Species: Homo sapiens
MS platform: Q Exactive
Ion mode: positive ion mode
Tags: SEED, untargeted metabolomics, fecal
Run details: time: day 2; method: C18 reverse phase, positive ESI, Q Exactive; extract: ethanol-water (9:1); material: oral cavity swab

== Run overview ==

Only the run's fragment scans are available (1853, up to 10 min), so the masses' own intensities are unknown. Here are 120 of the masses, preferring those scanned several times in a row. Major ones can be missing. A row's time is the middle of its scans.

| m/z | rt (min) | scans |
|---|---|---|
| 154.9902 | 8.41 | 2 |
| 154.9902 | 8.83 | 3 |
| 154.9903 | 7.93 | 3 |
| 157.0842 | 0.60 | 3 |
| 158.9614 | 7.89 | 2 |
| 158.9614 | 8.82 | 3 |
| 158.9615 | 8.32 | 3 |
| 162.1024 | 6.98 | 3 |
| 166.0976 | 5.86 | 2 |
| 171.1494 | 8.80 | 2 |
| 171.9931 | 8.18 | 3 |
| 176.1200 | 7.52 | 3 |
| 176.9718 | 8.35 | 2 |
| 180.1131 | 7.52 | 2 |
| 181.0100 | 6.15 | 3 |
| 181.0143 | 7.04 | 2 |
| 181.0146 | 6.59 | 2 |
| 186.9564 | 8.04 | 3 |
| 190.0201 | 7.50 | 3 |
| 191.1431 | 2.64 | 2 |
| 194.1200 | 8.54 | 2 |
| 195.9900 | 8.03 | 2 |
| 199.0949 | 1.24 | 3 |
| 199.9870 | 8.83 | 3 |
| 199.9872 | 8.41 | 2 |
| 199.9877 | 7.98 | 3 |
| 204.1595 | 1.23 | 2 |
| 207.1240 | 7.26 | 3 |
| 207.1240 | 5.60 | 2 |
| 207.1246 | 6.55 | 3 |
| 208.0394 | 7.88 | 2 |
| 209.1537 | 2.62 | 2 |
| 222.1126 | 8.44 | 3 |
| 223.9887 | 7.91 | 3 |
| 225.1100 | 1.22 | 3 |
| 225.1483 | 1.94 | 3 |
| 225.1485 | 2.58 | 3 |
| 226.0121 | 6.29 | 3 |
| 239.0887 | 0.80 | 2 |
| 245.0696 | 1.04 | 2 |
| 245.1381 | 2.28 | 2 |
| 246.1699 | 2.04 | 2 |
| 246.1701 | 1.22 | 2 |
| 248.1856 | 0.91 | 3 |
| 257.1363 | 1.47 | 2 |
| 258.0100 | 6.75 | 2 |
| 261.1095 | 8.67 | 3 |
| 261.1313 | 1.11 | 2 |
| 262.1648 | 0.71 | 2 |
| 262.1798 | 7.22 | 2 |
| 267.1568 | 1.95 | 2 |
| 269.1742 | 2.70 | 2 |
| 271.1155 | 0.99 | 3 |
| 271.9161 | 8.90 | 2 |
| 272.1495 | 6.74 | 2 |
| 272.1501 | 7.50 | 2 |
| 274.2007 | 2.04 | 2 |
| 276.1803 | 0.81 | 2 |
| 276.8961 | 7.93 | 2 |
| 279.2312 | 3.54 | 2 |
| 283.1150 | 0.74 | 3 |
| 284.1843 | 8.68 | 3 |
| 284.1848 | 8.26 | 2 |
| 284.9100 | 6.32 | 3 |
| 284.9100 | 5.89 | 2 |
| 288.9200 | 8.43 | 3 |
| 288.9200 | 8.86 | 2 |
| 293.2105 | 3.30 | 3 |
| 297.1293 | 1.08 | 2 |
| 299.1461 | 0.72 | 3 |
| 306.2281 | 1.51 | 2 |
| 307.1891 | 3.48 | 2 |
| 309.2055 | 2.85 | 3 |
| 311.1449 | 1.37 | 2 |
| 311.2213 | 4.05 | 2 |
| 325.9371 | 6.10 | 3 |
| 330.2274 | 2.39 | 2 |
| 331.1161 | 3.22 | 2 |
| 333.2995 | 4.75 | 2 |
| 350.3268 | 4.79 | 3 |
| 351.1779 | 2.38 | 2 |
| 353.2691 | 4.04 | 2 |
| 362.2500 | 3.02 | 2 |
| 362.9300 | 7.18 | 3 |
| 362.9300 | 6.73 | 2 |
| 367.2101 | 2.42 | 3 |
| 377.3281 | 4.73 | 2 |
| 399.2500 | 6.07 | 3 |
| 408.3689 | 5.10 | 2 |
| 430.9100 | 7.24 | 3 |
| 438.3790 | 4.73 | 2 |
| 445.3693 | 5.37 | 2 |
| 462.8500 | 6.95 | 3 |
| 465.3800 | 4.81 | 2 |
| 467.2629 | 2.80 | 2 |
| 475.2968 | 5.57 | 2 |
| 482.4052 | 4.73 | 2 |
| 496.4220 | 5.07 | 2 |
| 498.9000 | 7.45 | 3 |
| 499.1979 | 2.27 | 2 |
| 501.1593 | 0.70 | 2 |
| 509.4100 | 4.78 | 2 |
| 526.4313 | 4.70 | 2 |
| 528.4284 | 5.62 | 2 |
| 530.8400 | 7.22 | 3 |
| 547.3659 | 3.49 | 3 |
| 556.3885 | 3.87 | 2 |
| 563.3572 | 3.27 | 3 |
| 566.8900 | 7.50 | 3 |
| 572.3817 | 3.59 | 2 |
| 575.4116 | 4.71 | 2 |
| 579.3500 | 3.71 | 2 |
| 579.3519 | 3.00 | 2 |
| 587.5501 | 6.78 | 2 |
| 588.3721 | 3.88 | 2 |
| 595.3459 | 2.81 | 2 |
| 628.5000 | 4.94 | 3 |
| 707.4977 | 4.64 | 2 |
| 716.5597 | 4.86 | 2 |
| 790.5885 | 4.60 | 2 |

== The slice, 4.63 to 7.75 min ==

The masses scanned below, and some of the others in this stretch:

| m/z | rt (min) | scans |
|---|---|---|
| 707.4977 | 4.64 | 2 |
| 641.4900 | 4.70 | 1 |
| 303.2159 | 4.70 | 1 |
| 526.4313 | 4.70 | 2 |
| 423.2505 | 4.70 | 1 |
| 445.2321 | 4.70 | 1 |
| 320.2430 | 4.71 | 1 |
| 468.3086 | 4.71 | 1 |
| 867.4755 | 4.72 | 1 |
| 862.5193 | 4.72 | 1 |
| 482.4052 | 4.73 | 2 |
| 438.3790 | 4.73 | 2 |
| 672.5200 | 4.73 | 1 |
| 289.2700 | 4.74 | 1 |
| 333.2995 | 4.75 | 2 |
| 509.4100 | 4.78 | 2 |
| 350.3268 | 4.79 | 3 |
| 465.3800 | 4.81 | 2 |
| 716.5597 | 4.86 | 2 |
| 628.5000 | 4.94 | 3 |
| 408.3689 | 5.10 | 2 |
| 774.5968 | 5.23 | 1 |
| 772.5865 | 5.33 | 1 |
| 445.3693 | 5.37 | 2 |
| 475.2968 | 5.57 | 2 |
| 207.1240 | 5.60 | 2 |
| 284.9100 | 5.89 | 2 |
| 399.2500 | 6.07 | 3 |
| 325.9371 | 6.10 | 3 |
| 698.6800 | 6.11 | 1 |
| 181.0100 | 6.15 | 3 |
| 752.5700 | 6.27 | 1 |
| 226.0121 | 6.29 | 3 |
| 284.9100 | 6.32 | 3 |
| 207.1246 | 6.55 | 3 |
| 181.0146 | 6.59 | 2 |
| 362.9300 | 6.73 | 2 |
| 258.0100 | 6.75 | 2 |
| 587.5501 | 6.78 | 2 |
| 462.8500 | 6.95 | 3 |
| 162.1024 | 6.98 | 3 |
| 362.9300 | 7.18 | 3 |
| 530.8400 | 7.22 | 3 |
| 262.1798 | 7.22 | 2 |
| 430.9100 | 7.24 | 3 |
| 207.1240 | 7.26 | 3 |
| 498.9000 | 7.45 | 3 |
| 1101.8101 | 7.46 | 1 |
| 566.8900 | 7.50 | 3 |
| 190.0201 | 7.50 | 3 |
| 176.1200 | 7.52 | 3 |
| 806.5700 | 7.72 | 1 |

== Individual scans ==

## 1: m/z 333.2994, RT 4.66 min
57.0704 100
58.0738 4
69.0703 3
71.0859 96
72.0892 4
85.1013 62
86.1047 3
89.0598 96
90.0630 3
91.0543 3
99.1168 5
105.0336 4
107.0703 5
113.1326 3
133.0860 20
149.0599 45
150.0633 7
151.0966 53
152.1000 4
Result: Tentatively 2-[2-(2-tridecoxyethoxy)ethoxy]ethanol, CCCCCCCCCCCCCOCCOCCOCCO or a related isomer (C19H40O4, [M+H]+).
Assigned peaks: m/z 151.0966 C6H15O4+ (C13H26 lost); m/z 107.0703 C4H11O3+; m/z 99.1168 C7H15+; m/z 85.1013 C6H13+; m/z 71.0859 C5H11+; m/z 57.0704 C4H9+

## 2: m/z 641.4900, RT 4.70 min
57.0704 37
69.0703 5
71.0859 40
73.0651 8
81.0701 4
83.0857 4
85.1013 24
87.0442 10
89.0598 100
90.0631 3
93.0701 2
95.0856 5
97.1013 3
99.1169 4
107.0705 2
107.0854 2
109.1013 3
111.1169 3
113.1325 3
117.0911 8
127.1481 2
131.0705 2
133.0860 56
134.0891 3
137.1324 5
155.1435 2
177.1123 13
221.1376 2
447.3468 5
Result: Fragments with one fitting formula: 95.0856 C7H11+, 89.0598 C4H9O2+, 87.0442 C4H7O2+, 85.1013 C6H13+, 71.0859 C5H11+, 57.0704 C4H9+.

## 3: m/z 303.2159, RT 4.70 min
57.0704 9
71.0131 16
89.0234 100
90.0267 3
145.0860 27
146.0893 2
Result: [M+H]+ of C16H30O5; best candidate, uncertain: dibutyl 2-butoxybutanedioate, CCCCOC(=O)CC(OCCCC)C(=O)OCCCC.
Possible structures for C16H30O5 [M+H]+ (probability): 0.60 dibutyl 2-butoxybutanedioate, CCCCOC(=O)CC(OCCCC)C(=O)OCCCC; 0.09 bis(2-methylpropyl) 2-(2-methylpropoxy)butanedioate, CC(C)COC(=O)CC(OCC(C)C)C(=O)OCC(C)C; 0.31 something else
Assigned peaks: m/z 145.0860 C7H13O3+ (C9H18O2 lost); m/z 89.0234 C3H5O3+; m/z 71.0131 C3H3O2+; m/z 57.0704 C4H9+

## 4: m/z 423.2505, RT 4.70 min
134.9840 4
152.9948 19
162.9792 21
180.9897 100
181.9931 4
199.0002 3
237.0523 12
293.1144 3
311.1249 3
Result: [M+H]+ of C20H39O7P; best candidate, uncertain: dibutyl 2-dibutoxyphosphorylbutanedioate, CCCCOC(=O)CC(C(=O)OCCCC)P(=O)(OCCCC)OCCCC. Class: Organic phosphonic acids and derivatives.
Possible structures for C20H39O7P [M+H]+ (probability): 0.63 dibutyl 2-dibutoxyphosphorylbutanedioate, CCCCOC(=O)CC(C(=O)OCCCC)P(=O)(OCCCC)OCCCC; 0.37 something else
Assigned peaks: m/z 237.0523 C8H14O6P+ (C12H26O lost); m/z 180.9897 C4H6O6P+; m/z 162.9792 C4H4O5P+; m/z 152.9948 C3H6O5P+

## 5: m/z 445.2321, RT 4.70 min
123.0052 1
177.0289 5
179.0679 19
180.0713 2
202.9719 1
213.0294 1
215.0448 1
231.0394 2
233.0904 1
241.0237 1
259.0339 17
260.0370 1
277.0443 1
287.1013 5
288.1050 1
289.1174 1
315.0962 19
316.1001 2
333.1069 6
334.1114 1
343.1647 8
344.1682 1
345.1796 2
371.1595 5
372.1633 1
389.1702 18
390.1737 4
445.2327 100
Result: Elutes with scan 4, and the two masses fit one molecule, C20H39O7P, as [M+H]+ there and [M+Na]+ here. [M+Na]+ of C20H39O7P; best candidate, uncertain: dibutyl 2-dibutoxyphosphorylbutanedioate, CCCCOC(=O)CC(C(=O)OCCCC)P(=O)(OCCCC)OCCCC.
Possible structures for C20H39O7P [M+Na]+ (probability): 0.54 dibutyl 2-dibutoxyphosphorylbutanedioate, CCCCOC(=O)CC(C(=O)OCCCC)P(=O)(OCCCC)OCCCC; 0.06 CC(C)COC(=O)CC(C(=O)OCC(C)C)P(=O)(OCC(C)C)OCC(C)C (in silico); 0.40 something else
Assigned peaks: m/z 445.2327 C20H39NaO7P+ precursor; m/z 389.1702 C16H31NaO7P+ (C4H8 lost); m/z 371.1595 C16H29NaO6P+ (C4H10O lost); m/z 345.1796 C15H31NaO5P+ (C5H8O2 lost); m/z 333.1069 C12H23NaO7P+ (C8H16 lost); m/z 315.0962 C12H21NaO6P+ (C8H18O lost); m/z 287.1013 C11H21NaO5P+ (C9H18O2 lost); m/z 277.0443 C8H15NaO7P+ (C12H24 lost); m/z 259.0339 C8H13NaO6P+ (C12H26O lost); m/z 233.0904 C8H19NaO4P+; m/z 231.0394 C7H13NaO5P+; m/z 213.0294 C7H11NaO4P+; m/z 202.9719 C4H5NaO6P+; m/z 179.0679 C8H12NaO3+; m/z 177.0289 C4H11NaO4P+

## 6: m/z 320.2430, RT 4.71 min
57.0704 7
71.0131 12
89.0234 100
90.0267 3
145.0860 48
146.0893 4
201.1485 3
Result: Comes out with scan 3, and the two masses fit one molecule, C16H30O5, as [M+H]+ there and [M+NH4]+ here. [M+NH4]+ of C16H30O5; best candidate, uncertain: dibutyl 2-butoxybutanedioate, CCCCOC(=O)CC(OCCCC)C(=O)OCCCC.
Possible structures for C16H30O5 [M+NH4]+ (probability): 0.55 dibutyl 2-butoxybutanedioate, CCCCOC(=O)CC(OCCCC)C(=O)OCCCC; 0.15 bis(2-methylpropyl) 2-(2-methylpropoxy)butanedioate, CC(C)COC(=O)CC(OCC(C)C)C(=O)OCC(C)C; 0.04 bis(2-methylpropyl) 2-butoxybutanedioate, CCCCOC(CC(=O)OCC(C)C)C(=O)OCC(C)C; 0.26 something else
Assigned peaks: m/z 145.0860 C7H13O3+ (C9H21NO2 lost); m/z 89.0234 C3H5O3+; m/z 71.0131 C3H3O2+; m/z 57.0704 C4H9+

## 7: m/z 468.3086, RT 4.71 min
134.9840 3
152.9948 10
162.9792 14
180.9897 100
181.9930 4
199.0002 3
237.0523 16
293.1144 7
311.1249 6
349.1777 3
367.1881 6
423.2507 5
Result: C22H47NO7P+; most likely C22H43O7P as [M+NH4]+. No structure assigned.
Assigned peaks: m/z 423.2507 C20H40O7P+ (C2H7N lost); m/z 367.1881 C16H32O7P+ (C6H15N lost); m/z 311.1249 C12H24O7P+ (C10H23N lost); m/z 237.0523 C8H14O6P+; m/z 180.9897 C4H6O6P+; m/z 162.9792 C4H4O5P+; m/z 152.9948 C3H6O5P+

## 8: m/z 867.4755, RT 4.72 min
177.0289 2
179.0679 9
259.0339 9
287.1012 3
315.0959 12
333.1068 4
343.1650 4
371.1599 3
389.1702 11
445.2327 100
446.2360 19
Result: Elutes with scan 4, and together they fit one molecule, C20H39O7P, as [M+H]+ there and [2M+Na]+ here. The ion is then C40H78NaO14P2+.
Assigned peaks: m/z 315.0959 C12H21NaO6P+; m/z 259.0339 C8H13NaO6P+; m/z 179.0679 C8H12NaO3+

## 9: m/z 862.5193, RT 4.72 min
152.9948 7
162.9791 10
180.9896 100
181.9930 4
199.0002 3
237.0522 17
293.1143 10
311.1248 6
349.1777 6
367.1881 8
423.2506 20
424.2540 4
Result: Appears at about the same time as scan 4, and the two masses fit one molecule, C20H39O7P, as [M+H]+ there and [2M+NH4]+ here. So this ion is probably C40H82NO14P2+.
Assigned peaks: m/z 311.1248 C12H24O7P+; m/z 293.1143 C12H22O6P+; m/z 237.0522 C8H14O6P+; m/z 180.9896 C4H6O6P+; m/z 162.9791 C4H4O5P+; m/z 152.9948 C3H6O5P+

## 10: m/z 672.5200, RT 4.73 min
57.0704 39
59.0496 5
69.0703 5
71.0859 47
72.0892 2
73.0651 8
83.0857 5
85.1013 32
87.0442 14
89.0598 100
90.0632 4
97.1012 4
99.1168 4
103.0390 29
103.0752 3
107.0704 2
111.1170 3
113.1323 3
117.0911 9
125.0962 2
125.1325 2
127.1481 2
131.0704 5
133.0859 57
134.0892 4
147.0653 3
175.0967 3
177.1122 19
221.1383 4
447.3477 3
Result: Fragments with one fitting formula: 103.0390 C4H7O3+, 89.0598 C4H9O2+, 87.0442 C4H7O2+, 85.1013 C6H13+, 71.0859 C5H11+, 59.0496 C3H7O+, 57.0704 C4H9+.

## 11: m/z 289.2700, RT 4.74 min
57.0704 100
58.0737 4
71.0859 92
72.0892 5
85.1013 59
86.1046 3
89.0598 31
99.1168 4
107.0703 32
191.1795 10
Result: Fragments with one fitting formula: 89.0598 C4H9O2+, 85.1013 C6H13+, 71.0859 C5H11+, 57.0704 C4H9+.

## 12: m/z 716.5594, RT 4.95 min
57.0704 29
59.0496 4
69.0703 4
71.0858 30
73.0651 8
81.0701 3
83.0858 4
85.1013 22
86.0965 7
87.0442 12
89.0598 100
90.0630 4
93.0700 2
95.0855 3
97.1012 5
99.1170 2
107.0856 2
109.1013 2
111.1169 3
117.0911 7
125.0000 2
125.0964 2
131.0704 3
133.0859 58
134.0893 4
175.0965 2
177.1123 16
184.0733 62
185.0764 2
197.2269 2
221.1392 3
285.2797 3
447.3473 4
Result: [M+H]+ of PC O-32:2, C40H78NO7P (rule-based lipid annotation).
Assigned peaks: m/z 184.0733 C5H15NO4P+; m/z 117.0911 C6H13O2+; m/z 97.1012 C7H13+; m/z 87.0442 C4H7O2+; m/z 86.0965 C5H12N+; m/z 85.1013 C6H13+; m/z 73.0651 C4H9O+; m/z 71.0858 C5H11+; m/z 59.0496 C3H7O+; m/z 57.0704 C4H9+

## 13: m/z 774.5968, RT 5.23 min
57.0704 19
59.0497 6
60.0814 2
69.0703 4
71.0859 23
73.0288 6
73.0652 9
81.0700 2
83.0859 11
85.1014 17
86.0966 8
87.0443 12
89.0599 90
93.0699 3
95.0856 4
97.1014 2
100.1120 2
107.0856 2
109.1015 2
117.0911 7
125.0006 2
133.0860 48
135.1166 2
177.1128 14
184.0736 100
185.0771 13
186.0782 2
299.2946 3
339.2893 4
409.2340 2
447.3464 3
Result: [M+H]+ of PC 35:1, C43H84NO8P (rule-based lipid annotation). Only the total of carbons and double bonds is known.
Assigned peaks: m/z 184.0736 C5H15NO4P+; m/z 117.0911 C6H13O2+; m/z 87.0443 C4H7O2+; m/z 86.0966 C5H12N+; m/z 85.1014 C6H13+; m/z 83.0859 C6H11+; m/z 73.0652 C4H9O+; m/z 73.0288 C3H5O2+; m/z 71.0859 C5H11+; m/z 59.0497 C3H7O+; m/z 57.0704 C4H9+

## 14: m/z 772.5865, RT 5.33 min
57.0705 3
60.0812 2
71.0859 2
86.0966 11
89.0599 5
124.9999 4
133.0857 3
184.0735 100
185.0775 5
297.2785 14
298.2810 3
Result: The ion is C43H83NO8P+.
Assigned peaks: m/z 297.2785 C19H37O2+; m/z 184.0735 C5H15NO4P+; m/z 86.0966 C5H12N+

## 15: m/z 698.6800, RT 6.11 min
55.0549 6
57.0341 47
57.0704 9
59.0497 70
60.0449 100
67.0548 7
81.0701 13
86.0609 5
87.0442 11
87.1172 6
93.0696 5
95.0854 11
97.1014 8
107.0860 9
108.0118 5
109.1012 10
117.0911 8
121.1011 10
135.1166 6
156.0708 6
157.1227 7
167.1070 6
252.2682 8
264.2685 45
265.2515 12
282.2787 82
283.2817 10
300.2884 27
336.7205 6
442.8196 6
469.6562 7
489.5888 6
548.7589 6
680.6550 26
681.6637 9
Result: Candidate ion formulas, none certain: C47H88NO2+ 0.76. Assuming C47H88NO2+: fragments: 300.2884 C18H38NO2+, 282.2787 C18H36NO+, 265.2515 C18H33O+, 264.2685 C18H34N+, 252.2682 C17H34N+, 167.1070 C10H15O2+, 157.1227 C9H17O2+, 135.1166 C10H15+, 121.1011 C9H13+, 117.0911 C6H13O2+, 109.1012 C8H13+, 107.0860 C8H11+, 97.1014 C7H13+, 95.0854 C7H11+, 93.0696 C7H9+, 87.1172 C6H15+, 87.0442 C4H7O2+, 81.0701 C6H9+, 67.0548 C5H7+, 59.0497 C3H7O+, 57.0704 C4H9+, 57.0341 C3H5O+, 55.0549 C4H7+.

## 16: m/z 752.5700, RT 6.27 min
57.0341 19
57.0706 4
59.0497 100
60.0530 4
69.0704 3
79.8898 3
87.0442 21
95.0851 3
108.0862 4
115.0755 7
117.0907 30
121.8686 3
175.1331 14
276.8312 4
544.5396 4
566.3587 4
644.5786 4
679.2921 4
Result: Candidate ion formulas, none certain: C43H78NO9+ 0.33. Fragments with one fitting formula: 87.0442 C4H7O2+, 59.0497 C3H7O+, 57.0341 C3H5O+.

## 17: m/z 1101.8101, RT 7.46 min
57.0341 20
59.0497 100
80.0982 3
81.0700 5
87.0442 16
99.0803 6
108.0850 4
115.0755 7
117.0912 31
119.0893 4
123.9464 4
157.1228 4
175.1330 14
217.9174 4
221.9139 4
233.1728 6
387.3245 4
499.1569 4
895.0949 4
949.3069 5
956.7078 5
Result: Fragments with one fitting formula: 87.0442 C4H7O2+, 81.0700 C6H9+, 59.0497 C3H7O+, 57.0341 C3H5O+.

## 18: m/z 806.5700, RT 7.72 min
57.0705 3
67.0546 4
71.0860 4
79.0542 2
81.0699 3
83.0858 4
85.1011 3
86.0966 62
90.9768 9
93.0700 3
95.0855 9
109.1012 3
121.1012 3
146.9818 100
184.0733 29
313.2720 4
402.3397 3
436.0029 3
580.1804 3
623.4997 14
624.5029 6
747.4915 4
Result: C44H82NNaO8P+; most likely C44H82NO8P as [M+Na]+. No structure assigned. Class: Glycerophospholipids.
Assigned peaks: m/z 146.9818 C2H5NaO4P+; m/z 95.0855 C7H11+; m/z 86.0966 C5H12N+; m/z 83.0858 C6H11+; m/z 71.0860 C5H11+

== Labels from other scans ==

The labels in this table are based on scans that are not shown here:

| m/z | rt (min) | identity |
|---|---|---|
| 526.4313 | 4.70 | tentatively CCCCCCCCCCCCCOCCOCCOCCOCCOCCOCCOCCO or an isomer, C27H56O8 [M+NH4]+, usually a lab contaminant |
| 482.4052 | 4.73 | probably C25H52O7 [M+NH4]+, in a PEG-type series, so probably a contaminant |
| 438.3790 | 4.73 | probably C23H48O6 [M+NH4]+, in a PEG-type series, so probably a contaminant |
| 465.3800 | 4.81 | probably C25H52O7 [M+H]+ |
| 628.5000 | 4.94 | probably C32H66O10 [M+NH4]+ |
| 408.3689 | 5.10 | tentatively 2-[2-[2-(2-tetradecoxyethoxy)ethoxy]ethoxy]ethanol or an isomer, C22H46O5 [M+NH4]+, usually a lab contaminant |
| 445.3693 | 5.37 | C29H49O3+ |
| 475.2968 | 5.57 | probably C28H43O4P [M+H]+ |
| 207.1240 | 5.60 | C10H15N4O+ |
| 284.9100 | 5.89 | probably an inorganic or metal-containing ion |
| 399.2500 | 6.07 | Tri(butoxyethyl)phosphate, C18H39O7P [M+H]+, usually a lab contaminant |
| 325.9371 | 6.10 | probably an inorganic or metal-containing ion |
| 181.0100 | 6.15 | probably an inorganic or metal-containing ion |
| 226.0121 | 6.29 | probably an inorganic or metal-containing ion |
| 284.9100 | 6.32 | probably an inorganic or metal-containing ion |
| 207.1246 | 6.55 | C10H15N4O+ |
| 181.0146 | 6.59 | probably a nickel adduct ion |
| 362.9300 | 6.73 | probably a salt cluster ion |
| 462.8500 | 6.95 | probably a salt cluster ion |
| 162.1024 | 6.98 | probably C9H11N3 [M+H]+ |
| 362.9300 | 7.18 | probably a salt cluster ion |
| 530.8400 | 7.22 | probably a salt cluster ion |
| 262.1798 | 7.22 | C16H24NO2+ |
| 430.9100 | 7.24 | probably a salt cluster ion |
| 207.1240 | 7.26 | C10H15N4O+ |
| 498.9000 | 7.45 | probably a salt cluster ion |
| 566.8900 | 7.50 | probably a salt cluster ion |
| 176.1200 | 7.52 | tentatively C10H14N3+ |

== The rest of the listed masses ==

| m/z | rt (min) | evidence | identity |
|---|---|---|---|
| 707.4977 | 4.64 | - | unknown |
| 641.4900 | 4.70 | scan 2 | unknown |
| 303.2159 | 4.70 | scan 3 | tentatively dibutyl 2-butoxybutanedioate, C16H30O5 [M+H]+, usually a lab contaminant |
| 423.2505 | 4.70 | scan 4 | tentatively dibutyl 2-dibutoxyphosphorylbutanedioate, C20H39O7P [M+H]+, usually a lab contaminant |
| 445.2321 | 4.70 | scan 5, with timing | probably [M+Na]+ of the molecule that gives 423.2505 (tentatively dibutyl 2-dibutoxyphosphorylbutanedioate), usually a lab contaminant |
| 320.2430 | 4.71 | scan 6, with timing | probably [M+NH4]+ of the molecule that gives 303.2159 (tentatively dibutyl 2-butoxybutanedioate), usually a lab contaminant |
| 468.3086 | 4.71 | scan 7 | probably C22H43O7P [M+NH4]+ |
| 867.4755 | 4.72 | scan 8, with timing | probably [2M+Na]+ of the molecule that gives 423.2505 (tentatively dibutyl 2-dibutoxyphosphorylbutanedioate), usually a lab contaminant |
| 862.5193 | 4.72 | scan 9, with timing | probably [2M+NH4]+ of the molecule that gives 423.2505 (tentatively dibutyl 2-dibutoxyphosphorylbutanedioate), usually a lab contaminant |
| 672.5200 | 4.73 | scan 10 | unknown |
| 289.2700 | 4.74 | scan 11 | unknown |
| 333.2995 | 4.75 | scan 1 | tentatively 2-[2-(2-tridecoxyethoxy)ethoxy]ethanol or an isomer, C19H40O4 [M+H]+, usually a lab contaminant |
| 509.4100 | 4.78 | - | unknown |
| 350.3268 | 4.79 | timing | probably [M+NH4]+ of the molecule that gives 333.2995 (tentatively 2-[2-(2-tridecoxyethoxy)ethoxy]ethanol or an isomer), usually a lab contaminant |
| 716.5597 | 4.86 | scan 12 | PC O-32:2, C40H78NO7P [M+H]+ |
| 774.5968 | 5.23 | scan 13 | PC 35:1, C43H84NO8P [M+H]+ |
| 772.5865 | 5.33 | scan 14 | C43H83NO8P+ |
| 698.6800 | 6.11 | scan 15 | unknown |
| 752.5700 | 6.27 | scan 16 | unknown |
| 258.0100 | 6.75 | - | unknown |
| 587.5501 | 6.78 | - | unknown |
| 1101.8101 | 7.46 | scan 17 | unknown |
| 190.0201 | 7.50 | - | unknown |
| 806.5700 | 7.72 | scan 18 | probably C44H82NO8P [M+Na]+ |

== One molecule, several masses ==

- At 4.70 min, 2 masses probably come from one molecule, tentatively dibutyl 2-butoxybutanedioate (C16H30O5), usually a lab contaminant: 303.2159 [M+H]+ and 320.2430 [M+NH4]+.
- At 4.70 min, 4 masses probably come from one molecule, tentatively dibutyl 2-dibutoxyphosphorylbutanedioate (C20H39O7P), usually a lab contaminant: 423.2505 [M+H]+, 445.2321 [M+Na]+, 867.4755 [2M+Na]+ and 862.5193 [2M+NH4]+.
- At 4.75 min, 2 masses probably come from one molecule, tentatively 2-[2-(2-tridecoxyethoxy)ethoxy]ethanol or an isomer (C19H40O4), usually a lab contaminant: 333.2995 [M+H]+ and 350.3268 [M+NH4]+.